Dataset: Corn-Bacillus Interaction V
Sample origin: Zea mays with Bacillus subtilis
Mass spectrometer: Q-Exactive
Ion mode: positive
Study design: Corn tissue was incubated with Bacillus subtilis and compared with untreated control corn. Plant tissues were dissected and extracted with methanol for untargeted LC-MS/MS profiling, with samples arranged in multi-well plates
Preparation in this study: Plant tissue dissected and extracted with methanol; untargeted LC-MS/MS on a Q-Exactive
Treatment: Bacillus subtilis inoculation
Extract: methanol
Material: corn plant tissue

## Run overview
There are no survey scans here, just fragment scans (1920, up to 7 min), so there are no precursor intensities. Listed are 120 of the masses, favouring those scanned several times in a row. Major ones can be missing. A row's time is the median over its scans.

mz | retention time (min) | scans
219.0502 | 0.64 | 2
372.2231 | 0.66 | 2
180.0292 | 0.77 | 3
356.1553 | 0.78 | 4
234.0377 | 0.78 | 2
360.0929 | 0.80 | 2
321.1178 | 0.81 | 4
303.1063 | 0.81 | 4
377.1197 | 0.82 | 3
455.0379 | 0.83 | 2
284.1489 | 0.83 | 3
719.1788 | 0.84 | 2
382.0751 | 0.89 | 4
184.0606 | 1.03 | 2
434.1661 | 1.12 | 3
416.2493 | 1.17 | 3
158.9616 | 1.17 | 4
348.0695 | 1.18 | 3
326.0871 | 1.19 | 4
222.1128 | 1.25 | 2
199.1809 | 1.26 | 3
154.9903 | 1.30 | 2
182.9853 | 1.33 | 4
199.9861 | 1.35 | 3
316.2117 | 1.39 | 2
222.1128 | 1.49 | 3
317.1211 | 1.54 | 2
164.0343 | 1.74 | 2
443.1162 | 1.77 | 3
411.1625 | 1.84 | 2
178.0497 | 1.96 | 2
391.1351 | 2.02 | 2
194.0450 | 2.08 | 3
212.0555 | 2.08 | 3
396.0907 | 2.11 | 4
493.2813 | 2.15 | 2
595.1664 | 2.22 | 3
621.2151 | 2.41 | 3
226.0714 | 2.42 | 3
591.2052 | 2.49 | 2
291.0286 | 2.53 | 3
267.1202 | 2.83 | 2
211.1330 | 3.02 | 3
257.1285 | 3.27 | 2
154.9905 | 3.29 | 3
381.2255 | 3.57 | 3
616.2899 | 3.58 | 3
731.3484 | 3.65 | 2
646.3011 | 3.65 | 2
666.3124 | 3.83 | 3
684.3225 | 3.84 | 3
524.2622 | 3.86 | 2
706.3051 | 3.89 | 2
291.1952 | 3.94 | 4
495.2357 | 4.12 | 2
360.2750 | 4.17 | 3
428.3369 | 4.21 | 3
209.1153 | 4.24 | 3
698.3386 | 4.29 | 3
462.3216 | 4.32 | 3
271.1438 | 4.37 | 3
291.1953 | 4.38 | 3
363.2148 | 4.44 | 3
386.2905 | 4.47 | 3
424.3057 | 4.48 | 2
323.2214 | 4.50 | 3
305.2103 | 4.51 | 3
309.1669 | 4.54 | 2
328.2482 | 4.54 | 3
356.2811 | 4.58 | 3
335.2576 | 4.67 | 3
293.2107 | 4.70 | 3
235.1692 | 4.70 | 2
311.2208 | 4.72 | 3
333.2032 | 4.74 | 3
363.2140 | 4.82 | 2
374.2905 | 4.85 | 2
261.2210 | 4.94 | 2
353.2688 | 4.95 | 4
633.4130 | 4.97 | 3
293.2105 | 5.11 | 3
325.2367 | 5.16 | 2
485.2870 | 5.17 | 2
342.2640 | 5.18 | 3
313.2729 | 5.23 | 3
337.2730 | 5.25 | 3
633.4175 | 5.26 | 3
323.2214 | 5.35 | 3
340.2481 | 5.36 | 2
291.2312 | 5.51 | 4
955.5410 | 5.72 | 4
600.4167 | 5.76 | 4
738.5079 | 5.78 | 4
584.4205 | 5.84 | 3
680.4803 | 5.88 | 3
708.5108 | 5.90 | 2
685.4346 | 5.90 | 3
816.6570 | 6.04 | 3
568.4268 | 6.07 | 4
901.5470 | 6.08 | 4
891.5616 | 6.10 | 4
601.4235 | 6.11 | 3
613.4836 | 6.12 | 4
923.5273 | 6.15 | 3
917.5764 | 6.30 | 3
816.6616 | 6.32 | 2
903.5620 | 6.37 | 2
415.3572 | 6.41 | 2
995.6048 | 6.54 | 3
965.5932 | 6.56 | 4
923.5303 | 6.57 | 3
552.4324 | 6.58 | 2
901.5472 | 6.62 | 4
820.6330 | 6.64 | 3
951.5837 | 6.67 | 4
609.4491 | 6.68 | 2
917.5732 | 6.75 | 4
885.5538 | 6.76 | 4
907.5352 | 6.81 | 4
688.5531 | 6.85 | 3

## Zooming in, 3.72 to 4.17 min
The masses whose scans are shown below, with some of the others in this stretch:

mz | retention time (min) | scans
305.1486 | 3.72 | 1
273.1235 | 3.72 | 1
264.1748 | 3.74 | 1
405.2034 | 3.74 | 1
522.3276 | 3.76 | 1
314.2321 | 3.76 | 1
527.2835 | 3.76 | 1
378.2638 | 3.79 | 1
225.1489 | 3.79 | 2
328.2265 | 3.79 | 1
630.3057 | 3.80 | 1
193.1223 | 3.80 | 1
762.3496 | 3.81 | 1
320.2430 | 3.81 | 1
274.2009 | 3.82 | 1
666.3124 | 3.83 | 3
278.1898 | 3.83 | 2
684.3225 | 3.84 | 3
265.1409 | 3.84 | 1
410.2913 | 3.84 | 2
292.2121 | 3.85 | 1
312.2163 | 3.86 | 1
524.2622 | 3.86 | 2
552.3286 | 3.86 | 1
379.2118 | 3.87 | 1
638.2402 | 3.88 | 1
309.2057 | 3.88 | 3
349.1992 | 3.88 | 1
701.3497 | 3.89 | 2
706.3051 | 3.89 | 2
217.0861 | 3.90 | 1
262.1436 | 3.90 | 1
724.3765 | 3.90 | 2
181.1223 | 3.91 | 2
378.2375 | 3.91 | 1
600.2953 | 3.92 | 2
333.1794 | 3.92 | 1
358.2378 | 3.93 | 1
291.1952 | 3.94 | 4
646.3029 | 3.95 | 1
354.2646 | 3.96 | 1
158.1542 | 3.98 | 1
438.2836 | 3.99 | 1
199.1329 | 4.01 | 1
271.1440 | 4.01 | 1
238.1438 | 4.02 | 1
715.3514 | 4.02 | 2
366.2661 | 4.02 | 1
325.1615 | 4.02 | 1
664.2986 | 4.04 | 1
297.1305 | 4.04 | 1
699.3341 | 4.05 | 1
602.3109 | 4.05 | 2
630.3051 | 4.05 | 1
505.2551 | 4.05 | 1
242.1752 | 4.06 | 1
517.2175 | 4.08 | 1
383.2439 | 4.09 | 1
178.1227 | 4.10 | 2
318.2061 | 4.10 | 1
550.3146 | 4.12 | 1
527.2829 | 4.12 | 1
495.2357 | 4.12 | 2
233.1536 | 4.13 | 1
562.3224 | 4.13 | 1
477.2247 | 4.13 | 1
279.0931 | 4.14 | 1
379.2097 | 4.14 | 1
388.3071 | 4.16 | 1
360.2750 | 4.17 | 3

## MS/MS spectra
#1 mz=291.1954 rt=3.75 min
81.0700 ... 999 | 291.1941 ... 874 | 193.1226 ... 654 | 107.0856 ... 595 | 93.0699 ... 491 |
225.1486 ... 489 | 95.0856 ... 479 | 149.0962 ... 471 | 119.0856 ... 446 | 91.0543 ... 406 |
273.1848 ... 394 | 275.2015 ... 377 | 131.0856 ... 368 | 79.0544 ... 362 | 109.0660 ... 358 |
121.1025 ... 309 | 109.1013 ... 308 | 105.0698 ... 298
Level 3: related to the [M+H]+ ion of 8-[3-oxo-2-[(E)-pent-2-enyl]cyclopenten-1-yl]octanoic acid, CCC=CCC1=C(CCCCCCCC(=O)O)CCC1=O, with -H2 (-2.0157 Da). So [M+H]+ of C18H26O3. The formula is firmer than the structure.
Assigned peaks: 291.1941 = C18H27O3+ precursor; 273.1848 = C18H25O2+; 149.0962 = C10H13O+; 131.0856 = C10H11+; 119.0856 = C9H11+; 109.1013 = C8H13+; 107.0856 = C8H11+; 105.0698 = C8H9+; 95.0856 = C7H11+; 93.0699 = C7H9+; 91.0543 = C7H7+; 81.0700 = C6H9+; 79.0544 = C6H7+

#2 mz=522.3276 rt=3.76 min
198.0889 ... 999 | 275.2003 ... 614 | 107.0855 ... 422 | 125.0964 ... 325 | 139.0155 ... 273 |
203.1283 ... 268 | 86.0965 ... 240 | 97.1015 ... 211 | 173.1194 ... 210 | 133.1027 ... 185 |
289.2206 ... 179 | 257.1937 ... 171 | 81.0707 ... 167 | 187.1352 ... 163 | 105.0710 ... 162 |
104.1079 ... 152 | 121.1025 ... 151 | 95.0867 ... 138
Ion formula C25H48NO10+; adduct and structure open.
Assigned peaks: 275.2003 = C18H27O2+; 203.1283 = C10H19O4+; 198.0889 = C10H14O4+•; 187.1352 = C13H17N+•; 173.1194 = C12H15N+•; 125.0964 = C8H13O+; 107.0855 = C8H11+; 97.1015 = C7H13+; 81.0707 = C6H9+

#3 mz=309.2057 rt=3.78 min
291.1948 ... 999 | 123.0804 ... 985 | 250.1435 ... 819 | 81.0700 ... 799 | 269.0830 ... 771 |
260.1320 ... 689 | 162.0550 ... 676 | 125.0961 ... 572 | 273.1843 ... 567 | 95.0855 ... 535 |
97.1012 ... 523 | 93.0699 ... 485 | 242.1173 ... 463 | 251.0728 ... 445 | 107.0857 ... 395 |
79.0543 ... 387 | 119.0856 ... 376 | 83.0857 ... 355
Ion formula C18H29O4+; adduct and structure open.
Assigned peaks: 291.1948 = C18H27O3+; 273.1843 = C18H25O2+; 125.0961 = C8H13O+; 123.0804 = C8H11O+; 119.0856 = C9H11+; 107.0857 = C8H11+; 97.1012 = C7H13+; 95.0855 = C7H11+; 93.0699 = C7H9+; 83.0857 = C6H11+; 81.0700 = C6H9+; 79.0543 = C6H7+

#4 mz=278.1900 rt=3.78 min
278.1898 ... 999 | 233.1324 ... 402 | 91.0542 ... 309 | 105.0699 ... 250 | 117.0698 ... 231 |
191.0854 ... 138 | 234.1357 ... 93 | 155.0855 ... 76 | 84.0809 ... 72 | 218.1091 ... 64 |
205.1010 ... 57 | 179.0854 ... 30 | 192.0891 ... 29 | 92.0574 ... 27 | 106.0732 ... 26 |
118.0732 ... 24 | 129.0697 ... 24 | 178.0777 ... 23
Ion formula C20H24N+; adduct and structure open. Class: Dibenzocycloheptenes.
Assigned peaks: 278.1898 = C20H24N+ precursor; 233.1324 = C18H17+; 218.1091 = C17H14+•; 205.1010 = C16H13+; 191.0854 = C15H11+; 179.0854 = C14H11+; 155.0855 = C12H11+; 129.0697 = C10H9+; 117.0698 = C9H9+; 105.0699 = C8H9+; 91.0542 = C7H7+; 84.0809 = C5H10N+

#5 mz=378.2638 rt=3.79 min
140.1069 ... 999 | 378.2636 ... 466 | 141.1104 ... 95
Ion formula C22H36NO4+; adduct and structure open.
Assigned peaks: 378.2636 = C22H36NO4+ precursor; 140.1069 = C8H14NO+

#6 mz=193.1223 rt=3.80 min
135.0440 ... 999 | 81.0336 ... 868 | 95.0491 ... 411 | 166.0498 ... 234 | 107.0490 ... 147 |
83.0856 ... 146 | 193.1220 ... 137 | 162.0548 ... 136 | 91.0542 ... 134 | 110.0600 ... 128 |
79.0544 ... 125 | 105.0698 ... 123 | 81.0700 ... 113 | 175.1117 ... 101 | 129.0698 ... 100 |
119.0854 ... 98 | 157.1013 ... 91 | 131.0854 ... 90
Ion formula C12H17O2+; adduct and structure open. May be an in-source fragment.
Assigned peaks: 193.1220 = C12H17O2+ precursor; 175.1117 = C12H15O+; 157.1013 = C12H13+; 135.0440 = C8H7O2+; 131.0854 = C10H11+; 129.0698 = C10H9+; 119.0854 = C9H11+; 107.0490 = C7H7O+; 105.0698 = C8H9+; 95.0491 = C6H7O+; 91.0542 = C7H7+; 83.0856 = C6H11+; 81.0700 = C6H9+; 81.0336 = C5H5O+; 79.0544 = C6H7+

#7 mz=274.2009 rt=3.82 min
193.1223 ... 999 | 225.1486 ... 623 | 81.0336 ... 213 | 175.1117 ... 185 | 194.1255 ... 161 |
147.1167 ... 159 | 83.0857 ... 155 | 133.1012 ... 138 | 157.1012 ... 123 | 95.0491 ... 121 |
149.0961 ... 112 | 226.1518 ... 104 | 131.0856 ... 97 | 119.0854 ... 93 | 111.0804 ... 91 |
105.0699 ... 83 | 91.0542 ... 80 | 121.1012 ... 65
Likely formula C14H24O4 ([M+NH4]+, ion C14H28NO4+).
Ranked candidates for C14H24O4 [M+NH4]+: methyl 7-(2-methoxy-5-oxocyclopentyl)heptanoate, COC(=O)CCCCCCC1C(=O)CCC1OC 21%; dimethyl (E)-dodec-2-enedioate, COC(=O)C=CCCCCCCCCC(=O)OC 9%; something else 70%
Assigned peaks: 225.1486 = C13H21O3+; 193.1223 = C12H17O2+; 175.1117 = C12H15O+; 157.1012 = C12H13+; 149.0961 = C10H13O+; 147.1167 = C11H15+; 133.1012 = C10H13+; 131.0856 = C10H11+; 119.0854 = C9H11+; 111.0804 = C7H11O+; 105.0699 = C8H9+; 95.0491 = C6H7O+; 91.0542 = C7H7+; 83.0857 = C6H11+; 81.0336 = C5H5O+

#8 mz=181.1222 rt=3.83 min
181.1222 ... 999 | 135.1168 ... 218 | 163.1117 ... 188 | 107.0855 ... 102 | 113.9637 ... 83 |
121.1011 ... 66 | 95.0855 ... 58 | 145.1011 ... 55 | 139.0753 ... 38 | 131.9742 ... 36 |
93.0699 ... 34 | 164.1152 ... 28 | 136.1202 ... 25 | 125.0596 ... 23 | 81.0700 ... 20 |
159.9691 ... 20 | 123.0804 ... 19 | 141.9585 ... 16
Ion formula C11H17O2+; adduct and structure open. Class: Benzofurans. May be an in-source fragment.
Assigned peaks: 181.1222 = C11H17O2+ precursor; 163.1117 = C11H15O+; 145.1011 = C11H13+; 139.0753 = C8H11O2+; 135.1168 = C10H15+; 125.0596 = C7H9O2+; 123.0804 = C8H11O+; 107.0855 = C8H11+; 95.0855 = C7H11+; 93.0699 = C7H9+; 81.0700 = C6H9+

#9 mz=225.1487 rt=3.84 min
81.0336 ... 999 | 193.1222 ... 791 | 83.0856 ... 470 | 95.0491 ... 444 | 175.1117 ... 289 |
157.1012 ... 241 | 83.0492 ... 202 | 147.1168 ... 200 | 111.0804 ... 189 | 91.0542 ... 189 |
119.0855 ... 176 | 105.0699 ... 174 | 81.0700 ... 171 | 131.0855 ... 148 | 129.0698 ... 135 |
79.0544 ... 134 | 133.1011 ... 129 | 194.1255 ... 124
Likely formula C13H20O3 ([M+H]+, ion C13H21O3+).
Ranked candidates for C13H20O3 [M+H]+: methyl 8-(furan-2-yl)octanoate, COC(=O)CCCCCCCc1ccco1 35%; something else 65%
Assigned peaks: 193.1222 = C12H17O2+; 175.1117 = C12H15O+; 157.1012 = C12H13+; 147.1168 = C11H15+; 133.1011 = C10H13+; 131.0855 = C10H11+; 129.0698 = C10H9+; 119.0855 = C9H11+; 111.0804 = C7H11O+; 105.0699 = C8H9+; 95.0491 = C6H7O+; 91.0542 = C7H7+; 83.0856 = C6H11+; 83.0492 = C5H7O+; 81.0700 = C6H9+; 81.0336 = C5H5O+; 79.0544 = C6H7+

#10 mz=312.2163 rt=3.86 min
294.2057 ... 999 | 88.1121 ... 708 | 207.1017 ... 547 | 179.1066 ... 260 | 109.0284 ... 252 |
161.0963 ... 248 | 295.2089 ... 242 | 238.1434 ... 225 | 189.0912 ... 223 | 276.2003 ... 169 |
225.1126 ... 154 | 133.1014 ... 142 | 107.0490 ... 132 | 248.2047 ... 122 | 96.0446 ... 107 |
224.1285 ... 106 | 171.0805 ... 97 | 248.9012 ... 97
Likely formula C17H29NO4 ([M+H]+, ion C17H30NO4+).
Assigned peaks: 294.2057 = C17H28NO3+; 238.1434 = C13H20NO3+; 225.1126 = C12H17O4+; 224.1285 = C12H18NO3+; 179.1066 = C11H15O2+; 171.0805 = C12H11O+; 161.0963 = C11H13O+; 133.1014 = C10H13+; 109.0284 = C6H5O2+; 107.0490 = C7H7O+; 96.0446 = C5H6NO+; 88.1121 = C5H14N+

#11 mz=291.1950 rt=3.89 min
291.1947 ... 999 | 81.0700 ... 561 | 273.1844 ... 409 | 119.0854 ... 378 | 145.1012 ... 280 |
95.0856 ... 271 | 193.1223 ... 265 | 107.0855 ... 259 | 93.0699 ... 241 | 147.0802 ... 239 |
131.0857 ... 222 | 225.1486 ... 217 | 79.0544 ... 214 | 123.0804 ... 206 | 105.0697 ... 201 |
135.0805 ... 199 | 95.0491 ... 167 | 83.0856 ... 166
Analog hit: FA 18:3;O2 | [M+H-H2O]+ | delta -2.0157 | -H2. Ion formula C18H27O3+. The link is tentative.
Assigned peaks: 291.1947 = C18H27O3+ precursor; 273.1844 = C18H25O2+; 147.0802 = C10H11O+; 145.1012 = C11H13+; 135.0805 = C9H11O+; 131.0857 = C10H11+; 123.0804 = C8H11O+; 119.0854 = C9H11+; 107.0855 = C8H11+; 105.0697 = C8H9+; 95.0856 = C7H11+; 95.0491 = C6H7O+; 93.0699 = C7H9+; 83.0856 = C6H11+; 81.0700 = C6H9+; 79.0544 = C6H7+

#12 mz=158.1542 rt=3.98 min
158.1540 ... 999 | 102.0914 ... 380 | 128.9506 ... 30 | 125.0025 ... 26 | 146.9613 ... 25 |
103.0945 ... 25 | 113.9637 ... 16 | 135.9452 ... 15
Likely formula C9H19NO ([M+H]+, ion C9H20NO+).
Assigned peaks: 158.1540 = C9H20NO+ precursor; 102.0914 = C5H12NO+

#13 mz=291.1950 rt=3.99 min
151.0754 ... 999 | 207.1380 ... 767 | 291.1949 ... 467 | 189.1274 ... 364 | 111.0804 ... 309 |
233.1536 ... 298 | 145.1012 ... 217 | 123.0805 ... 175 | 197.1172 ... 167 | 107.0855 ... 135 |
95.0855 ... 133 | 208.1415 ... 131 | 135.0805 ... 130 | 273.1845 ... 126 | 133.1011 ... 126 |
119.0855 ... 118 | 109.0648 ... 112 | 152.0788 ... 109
Ion formula C18H27O3+; adduct and structure open.
Assigned peaks: 291.1949 = C18H27O3+ precursor; 273.1845 = C18H25O2+; 233.1536 = C15H21O2+; 207.1380 = C13H19O2+; 197.1172 = C11H17O3+; 189.1274 = C13H17O+; 151.0754 = C9H11O2+; 145.1012 = C11H13+; 135.0805 = C9H11O+; 133.1011 = C10H13+; 123.0805 = C8H11O+; 119.0855 = C9H11+; 111.0804 = C7H11O+; 109.0648 = C7H9O+; 107.0855 = C8H11+; 95.0855 = C7H11+

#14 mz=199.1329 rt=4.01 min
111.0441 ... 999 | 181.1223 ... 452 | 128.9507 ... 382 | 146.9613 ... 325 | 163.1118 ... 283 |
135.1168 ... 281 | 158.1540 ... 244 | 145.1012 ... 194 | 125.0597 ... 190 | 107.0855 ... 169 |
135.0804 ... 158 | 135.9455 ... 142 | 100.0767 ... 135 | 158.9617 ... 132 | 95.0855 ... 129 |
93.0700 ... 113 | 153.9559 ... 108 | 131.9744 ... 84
Likely formula C11H18O3 ([M+H]+, ion C11H19O3+).
Assigned peaks: 181.1223 = C11H17O2+; 163.1118 = C11H15O+; 145.1012 = C11H13+; 135.1168 = C10H15+; 135.0804 = C9H11O+; 125.0597 = C7H9O2+; 111.0441 = C6H7O2+; 107.0855 = C8H11+; 95.0855 = C7H11+; 93.0700 = C7H9+

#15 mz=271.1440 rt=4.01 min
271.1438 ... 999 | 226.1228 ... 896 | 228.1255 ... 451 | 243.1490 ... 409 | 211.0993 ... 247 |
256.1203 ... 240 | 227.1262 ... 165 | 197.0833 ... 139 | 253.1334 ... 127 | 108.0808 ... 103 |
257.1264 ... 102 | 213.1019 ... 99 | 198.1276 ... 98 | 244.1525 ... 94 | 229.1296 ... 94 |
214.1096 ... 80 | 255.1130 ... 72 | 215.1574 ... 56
Likely formula C16H18N2O2 ([M+H]+, ion C16H19N2O2+).
Assigned peaks: 271.1438 = C16H19N2O2+ precursor; 256.1203 = C15H16N2O2+•; 255.1130 = C15H15N2O2+; 253.1334 = C16H17N2O+; 243.1490 = C15H19N2O+; 228.1255 = C14H16N2O+•; 226.1228 = C15H16NO+; 213.1019 = C13H13N2O+; 211.0993 = C14H13NO+•; 198.1276 = C14H16N+; 197.0833 = C13H11NO+•; 108.0808 = C7H10N+

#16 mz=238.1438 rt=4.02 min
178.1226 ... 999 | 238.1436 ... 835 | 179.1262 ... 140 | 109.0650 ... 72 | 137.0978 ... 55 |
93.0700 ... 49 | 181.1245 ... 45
Ion formula C13H20NO3+; adduct and structure open.
Assigned peaks: 238.1436 = C13H20NO3+ precursor; 178.1226 = C11H16NO+; 109.0650 = C7H9O+; 93.0700 = C7H9+

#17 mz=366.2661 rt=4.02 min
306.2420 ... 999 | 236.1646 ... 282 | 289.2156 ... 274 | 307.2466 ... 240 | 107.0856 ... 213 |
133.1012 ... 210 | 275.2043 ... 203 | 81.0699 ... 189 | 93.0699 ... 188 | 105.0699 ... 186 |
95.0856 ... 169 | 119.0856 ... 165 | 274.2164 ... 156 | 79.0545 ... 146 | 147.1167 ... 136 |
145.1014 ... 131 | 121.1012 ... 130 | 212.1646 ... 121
Neutral losses: C3H9NO2 to 275.2043. Fragments with one fitting formula: 147.1167 C11H15+, 145.1014 C11H13+, 133.1012 C10H13+, 119.0856 C9H11+, 107.0856 C8H11+, 105.0699 C8H9+, 95.0856 C7H11+, 93.0699 C7H9+, 81.0699 C6H9+, 79.0545 C6H7+. Tentative formulas, best first: C21H36NO4+, score 0.15.

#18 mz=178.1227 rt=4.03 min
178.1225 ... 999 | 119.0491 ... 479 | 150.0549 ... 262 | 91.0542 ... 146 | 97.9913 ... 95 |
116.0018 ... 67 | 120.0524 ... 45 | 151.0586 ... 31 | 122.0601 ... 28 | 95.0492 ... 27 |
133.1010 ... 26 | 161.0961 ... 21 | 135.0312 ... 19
Ion formula C11H16NO+; adduct and structure open.
Assigned peaks: 178.1225 = C11H16NO+ precursor; 161.0961 = C11H13O+; 133.1010 = C10H13+; 122.0601 = C7H8NO+; 119.0491 = C8H7O+; 95.0492 = C6H7O+; 91.0542 = C7H7+

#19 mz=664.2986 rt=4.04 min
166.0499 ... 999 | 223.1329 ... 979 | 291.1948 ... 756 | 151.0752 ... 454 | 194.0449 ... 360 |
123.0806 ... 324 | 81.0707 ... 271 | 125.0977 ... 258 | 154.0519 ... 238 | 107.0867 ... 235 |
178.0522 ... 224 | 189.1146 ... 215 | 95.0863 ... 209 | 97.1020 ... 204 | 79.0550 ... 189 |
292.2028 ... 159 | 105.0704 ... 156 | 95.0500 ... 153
Fragments with one fitting formula: 105.0704 C8H9+, 97.1020 C7H13+, 95.0863 C7H11+, 95.0500 C6H7O+, 81.0707 C6H9+, 79.0550 C6H7+.

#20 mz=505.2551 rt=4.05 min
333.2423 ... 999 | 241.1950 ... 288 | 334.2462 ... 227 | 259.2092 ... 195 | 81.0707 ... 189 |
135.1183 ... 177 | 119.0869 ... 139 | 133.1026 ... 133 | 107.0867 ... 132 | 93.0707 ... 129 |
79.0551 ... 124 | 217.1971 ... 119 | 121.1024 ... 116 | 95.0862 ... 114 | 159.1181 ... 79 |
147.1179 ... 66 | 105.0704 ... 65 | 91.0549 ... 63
Probably LPG 18:4, C24H41O9P, as [M+H]+. A better scan would help confirm this.
Assigned peaks: 333.2423 = C21H33O3+; 241.1950 = C18H25+; 105.0704 = C8H9+; 95.0862 = C7H11+; 93.0707 = C7H9+; 91.0549 = C7H7+; 81.0707 = C6H9+; 79.0551 = C6H7+

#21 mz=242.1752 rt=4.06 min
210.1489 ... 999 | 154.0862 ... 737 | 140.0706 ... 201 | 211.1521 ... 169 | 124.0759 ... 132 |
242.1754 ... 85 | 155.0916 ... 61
Likely formula C13H23NO3 ([M+H]+, ion C13H24NO3+).
Assigned peaks: 242.1754 = C13H24NO3+ precursor; 210.1489 = C12H20NO2+; 154.0862 = C8H12NO2+; 140.0706 = C7H10NO2+; 124.0759 = C7H10NO+

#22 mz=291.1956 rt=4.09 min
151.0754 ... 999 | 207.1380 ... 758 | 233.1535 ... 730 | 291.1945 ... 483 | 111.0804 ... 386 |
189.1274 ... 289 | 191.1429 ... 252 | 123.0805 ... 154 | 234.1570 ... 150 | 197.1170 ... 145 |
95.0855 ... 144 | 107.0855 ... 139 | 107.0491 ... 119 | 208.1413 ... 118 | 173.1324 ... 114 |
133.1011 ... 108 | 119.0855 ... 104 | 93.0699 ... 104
Ion formula C18H27O3+; adduct and structure open.
Assigned peaks: 291.1945 = C18H27O3+ precursor; 233.1535 = C15H21O2+; 207.1380 = C13H19O2+; 197.1170 = C11H17O3+; 191.1429 = C13H19O+; 189.1274 = C13H17O+; 173.1324 = C13H17+; 151.0754 = C9H11O2+; 133.1011 = C10H13+; 123.0805 = C8H11O+; 119.0855 = C9H11+; 111.0804 = C7H11O+; 107.0855 = C8H11+; 107.0491 = C7H7O+; 95.0855 = C7H11+; 93.0699 = C7H9+

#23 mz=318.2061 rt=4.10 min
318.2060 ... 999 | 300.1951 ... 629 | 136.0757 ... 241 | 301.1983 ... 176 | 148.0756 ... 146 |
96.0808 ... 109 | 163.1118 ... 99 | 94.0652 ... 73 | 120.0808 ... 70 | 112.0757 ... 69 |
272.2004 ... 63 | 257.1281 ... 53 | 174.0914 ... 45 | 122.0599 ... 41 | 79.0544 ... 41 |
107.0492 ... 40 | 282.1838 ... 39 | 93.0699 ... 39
Ion formula C19H28NO3+; adduct and structure open.
Assigned peaks: 318.2060 = C19H28NO3+ precursor; 300.1951 = C19H26NO2+; 282.1838 = C19H24NO+; 272.2004 = C18H26NO+; 174.0914 = C11H12NO+; 163.1118 = C11H15O+; 148.0756 = C9H10NO+; 136.0757 = C8H10NO+; 122.0599 = C7H8NO+; 120.0808 = C8H10N+; 112.0757 = C6H10NO+; 107.0492 = C7H7O+; 96.0808 = C6H10N+; 94.0652 = C6H8N+; 93.0699 = C7H9+; 79.0544 = C6H7+

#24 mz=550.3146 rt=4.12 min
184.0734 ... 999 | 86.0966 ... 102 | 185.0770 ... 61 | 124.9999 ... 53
Ion formula C26H49NO9P+; adduct and structure open. Class: Glycerophospholipids.
Assigned peaks: 184.0734 = C5H15NO4P+; 124.9999 = C2H6O4P+; 86.0966 = C5H12N+

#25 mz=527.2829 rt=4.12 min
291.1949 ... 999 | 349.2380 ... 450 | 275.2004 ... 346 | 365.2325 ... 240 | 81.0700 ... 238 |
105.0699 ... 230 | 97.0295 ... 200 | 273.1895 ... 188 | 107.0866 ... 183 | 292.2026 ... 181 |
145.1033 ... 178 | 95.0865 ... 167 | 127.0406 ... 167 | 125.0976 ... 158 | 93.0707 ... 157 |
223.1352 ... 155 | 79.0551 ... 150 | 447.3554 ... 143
Neutral losses: C6H10O5 to 365.2325. Fragments with one fitting formula: 107.0866 C8H11+, 105.0699 C8H9+, 97.0295 C5H5O2+, 95.0865 C7H11+, 93.0707 C7H9+, 81.0700 C6H9+, 79.0551 C6H7+.

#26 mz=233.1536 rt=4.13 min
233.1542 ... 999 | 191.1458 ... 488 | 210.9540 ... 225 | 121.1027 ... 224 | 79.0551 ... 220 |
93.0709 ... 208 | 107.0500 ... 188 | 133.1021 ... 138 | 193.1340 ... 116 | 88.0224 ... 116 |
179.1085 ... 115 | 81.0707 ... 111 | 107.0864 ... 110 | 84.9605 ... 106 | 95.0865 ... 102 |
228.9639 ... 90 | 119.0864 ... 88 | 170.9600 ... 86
Ion formula C15H21O2+; adduct and structure open.

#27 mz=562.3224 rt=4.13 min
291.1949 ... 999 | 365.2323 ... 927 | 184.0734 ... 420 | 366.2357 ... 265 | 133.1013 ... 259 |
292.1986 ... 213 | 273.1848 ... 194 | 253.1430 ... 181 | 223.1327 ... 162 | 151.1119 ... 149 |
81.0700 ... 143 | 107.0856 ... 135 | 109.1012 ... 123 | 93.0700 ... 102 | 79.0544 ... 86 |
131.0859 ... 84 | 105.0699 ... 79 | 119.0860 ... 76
Fragments with one fitting formula: 133.1013 C10H13+, 131.0859 C10H11+, 119.0860 C9H11+, 109.1012 C8H13+, 107.0856 C8H11+, 105.0699 C8H9+, 93.0700 C7H9+, 81.0700 C6H9+, 79.0544 C6H7+.

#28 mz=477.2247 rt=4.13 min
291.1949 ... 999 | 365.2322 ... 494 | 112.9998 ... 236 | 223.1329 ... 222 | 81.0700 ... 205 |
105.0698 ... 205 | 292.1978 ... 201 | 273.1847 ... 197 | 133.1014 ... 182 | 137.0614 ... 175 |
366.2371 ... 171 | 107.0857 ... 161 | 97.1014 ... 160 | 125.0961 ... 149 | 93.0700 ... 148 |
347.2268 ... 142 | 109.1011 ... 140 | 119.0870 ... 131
Ion formula probably C24H33N2O8+. The call may need more than this one scan.
Assigned peaks: 365.2322 = C21H33O5+; 291.1949 = C18H27O3+; 273.1847 = C18H25O2+; 223.1329 = C13H19O3+; 133.1014 = C10H13+; 125.0961 = C8H13O+; 109.1011 = C8H13+; 107.0857 = C8H11+; 105.0698 = C8H9+; 97.1014 = C7H13+; 93.0700 = C7H9+; 81.0700 = C6H9+

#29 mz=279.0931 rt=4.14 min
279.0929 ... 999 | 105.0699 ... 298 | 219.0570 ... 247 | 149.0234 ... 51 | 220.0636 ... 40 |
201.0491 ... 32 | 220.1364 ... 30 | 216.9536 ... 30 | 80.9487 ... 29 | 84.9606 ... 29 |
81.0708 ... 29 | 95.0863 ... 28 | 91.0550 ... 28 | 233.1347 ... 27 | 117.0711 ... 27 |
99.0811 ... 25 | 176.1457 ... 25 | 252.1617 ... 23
Ion formula probably C18H16OP+.

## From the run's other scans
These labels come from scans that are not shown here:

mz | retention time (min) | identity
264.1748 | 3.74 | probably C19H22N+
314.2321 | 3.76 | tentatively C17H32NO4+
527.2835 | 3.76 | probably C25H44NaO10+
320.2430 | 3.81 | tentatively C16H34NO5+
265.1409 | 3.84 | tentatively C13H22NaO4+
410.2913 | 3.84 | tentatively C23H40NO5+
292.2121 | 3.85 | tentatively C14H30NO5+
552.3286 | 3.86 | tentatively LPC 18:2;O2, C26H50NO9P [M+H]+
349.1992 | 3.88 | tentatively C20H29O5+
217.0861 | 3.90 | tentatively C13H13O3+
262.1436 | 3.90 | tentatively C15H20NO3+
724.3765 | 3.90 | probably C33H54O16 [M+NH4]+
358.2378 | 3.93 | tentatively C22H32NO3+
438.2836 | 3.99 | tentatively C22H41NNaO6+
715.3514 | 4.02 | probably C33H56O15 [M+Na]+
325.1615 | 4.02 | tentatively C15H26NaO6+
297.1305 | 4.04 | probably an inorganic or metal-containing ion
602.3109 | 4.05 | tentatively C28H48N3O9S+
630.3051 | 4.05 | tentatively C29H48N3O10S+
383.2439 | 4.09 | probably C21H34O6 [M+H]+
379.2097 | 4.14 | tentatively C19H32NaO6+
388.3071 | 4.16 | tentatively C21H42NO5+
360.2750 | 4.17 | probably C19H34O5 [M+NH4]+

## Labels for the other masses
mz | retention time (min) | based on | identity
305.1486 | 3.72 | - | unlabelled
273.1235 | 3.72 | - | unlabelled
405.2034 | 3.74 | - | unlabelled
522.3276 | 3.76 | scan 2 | C25H48NO10+
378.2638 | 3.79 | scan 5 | C22H36NO4+
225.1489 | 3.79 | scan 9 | probably C13H20O3 [M+H]+
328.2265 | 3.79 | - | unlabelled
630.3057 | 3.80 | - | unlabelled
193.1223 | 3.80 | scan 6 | C12H17O2+
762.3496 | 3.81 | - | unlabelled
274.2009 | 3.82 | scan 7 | probably C14H24O4 [M+NH4]+
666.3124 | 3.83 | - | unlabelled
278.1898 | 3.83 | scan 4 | C20H24N+
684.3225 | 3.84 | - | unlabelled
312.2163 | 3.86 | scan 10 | probably C17H29NO4 [M+H]+
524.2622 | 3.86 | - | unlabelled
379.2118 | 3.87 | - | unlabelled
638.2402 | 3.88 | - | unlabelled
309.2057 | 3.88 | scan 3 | C18H29O4+
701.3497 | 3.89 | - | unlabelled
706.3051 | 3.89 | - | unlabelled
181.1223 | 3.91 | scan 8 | C11H17O2+
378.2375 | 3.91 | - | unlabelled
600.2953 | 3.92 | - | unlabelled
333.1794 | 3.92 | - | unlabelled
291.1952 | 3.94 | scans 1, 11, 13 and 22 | probably C18H26O3 [M+H]+
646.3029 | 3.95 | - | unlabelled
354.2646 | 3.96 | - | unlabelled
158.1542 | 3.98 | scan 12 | probably C9H19NO [M+H]+
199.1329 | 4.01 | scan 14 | probably C11H18O3 [M+H]+
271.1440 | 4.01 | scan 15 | probably C16H18N2O2 [M+H]+
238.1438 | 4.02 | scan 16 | C13H20NO3+
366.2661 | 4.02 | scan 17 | unlabelled
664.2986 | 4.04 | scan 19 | unlabelled
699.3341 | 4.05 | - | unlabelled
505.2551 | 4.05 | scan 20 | likely LPG 18:4, C24H41O9P [M+H]+
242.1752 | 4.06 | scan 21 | probably C13H23NO3 [M+H]+
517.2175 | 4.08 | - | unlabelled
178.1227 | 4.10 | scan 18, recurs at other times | C11H16NO+ (perhaps background, or a peak's tail)
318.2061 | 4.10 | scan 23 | C19H28NO3+
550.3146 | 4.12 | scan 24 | C26H49NO9P+
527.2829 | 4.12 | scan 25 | unlabelled
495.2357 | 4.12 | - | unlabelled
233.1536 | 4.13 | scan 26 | probably C15H21O2+
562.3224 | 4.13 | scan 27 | unlabelled
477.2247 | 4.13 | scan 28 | tentatively C24H33N2O8+
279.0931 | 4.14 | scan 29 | tentatively C18H16OP+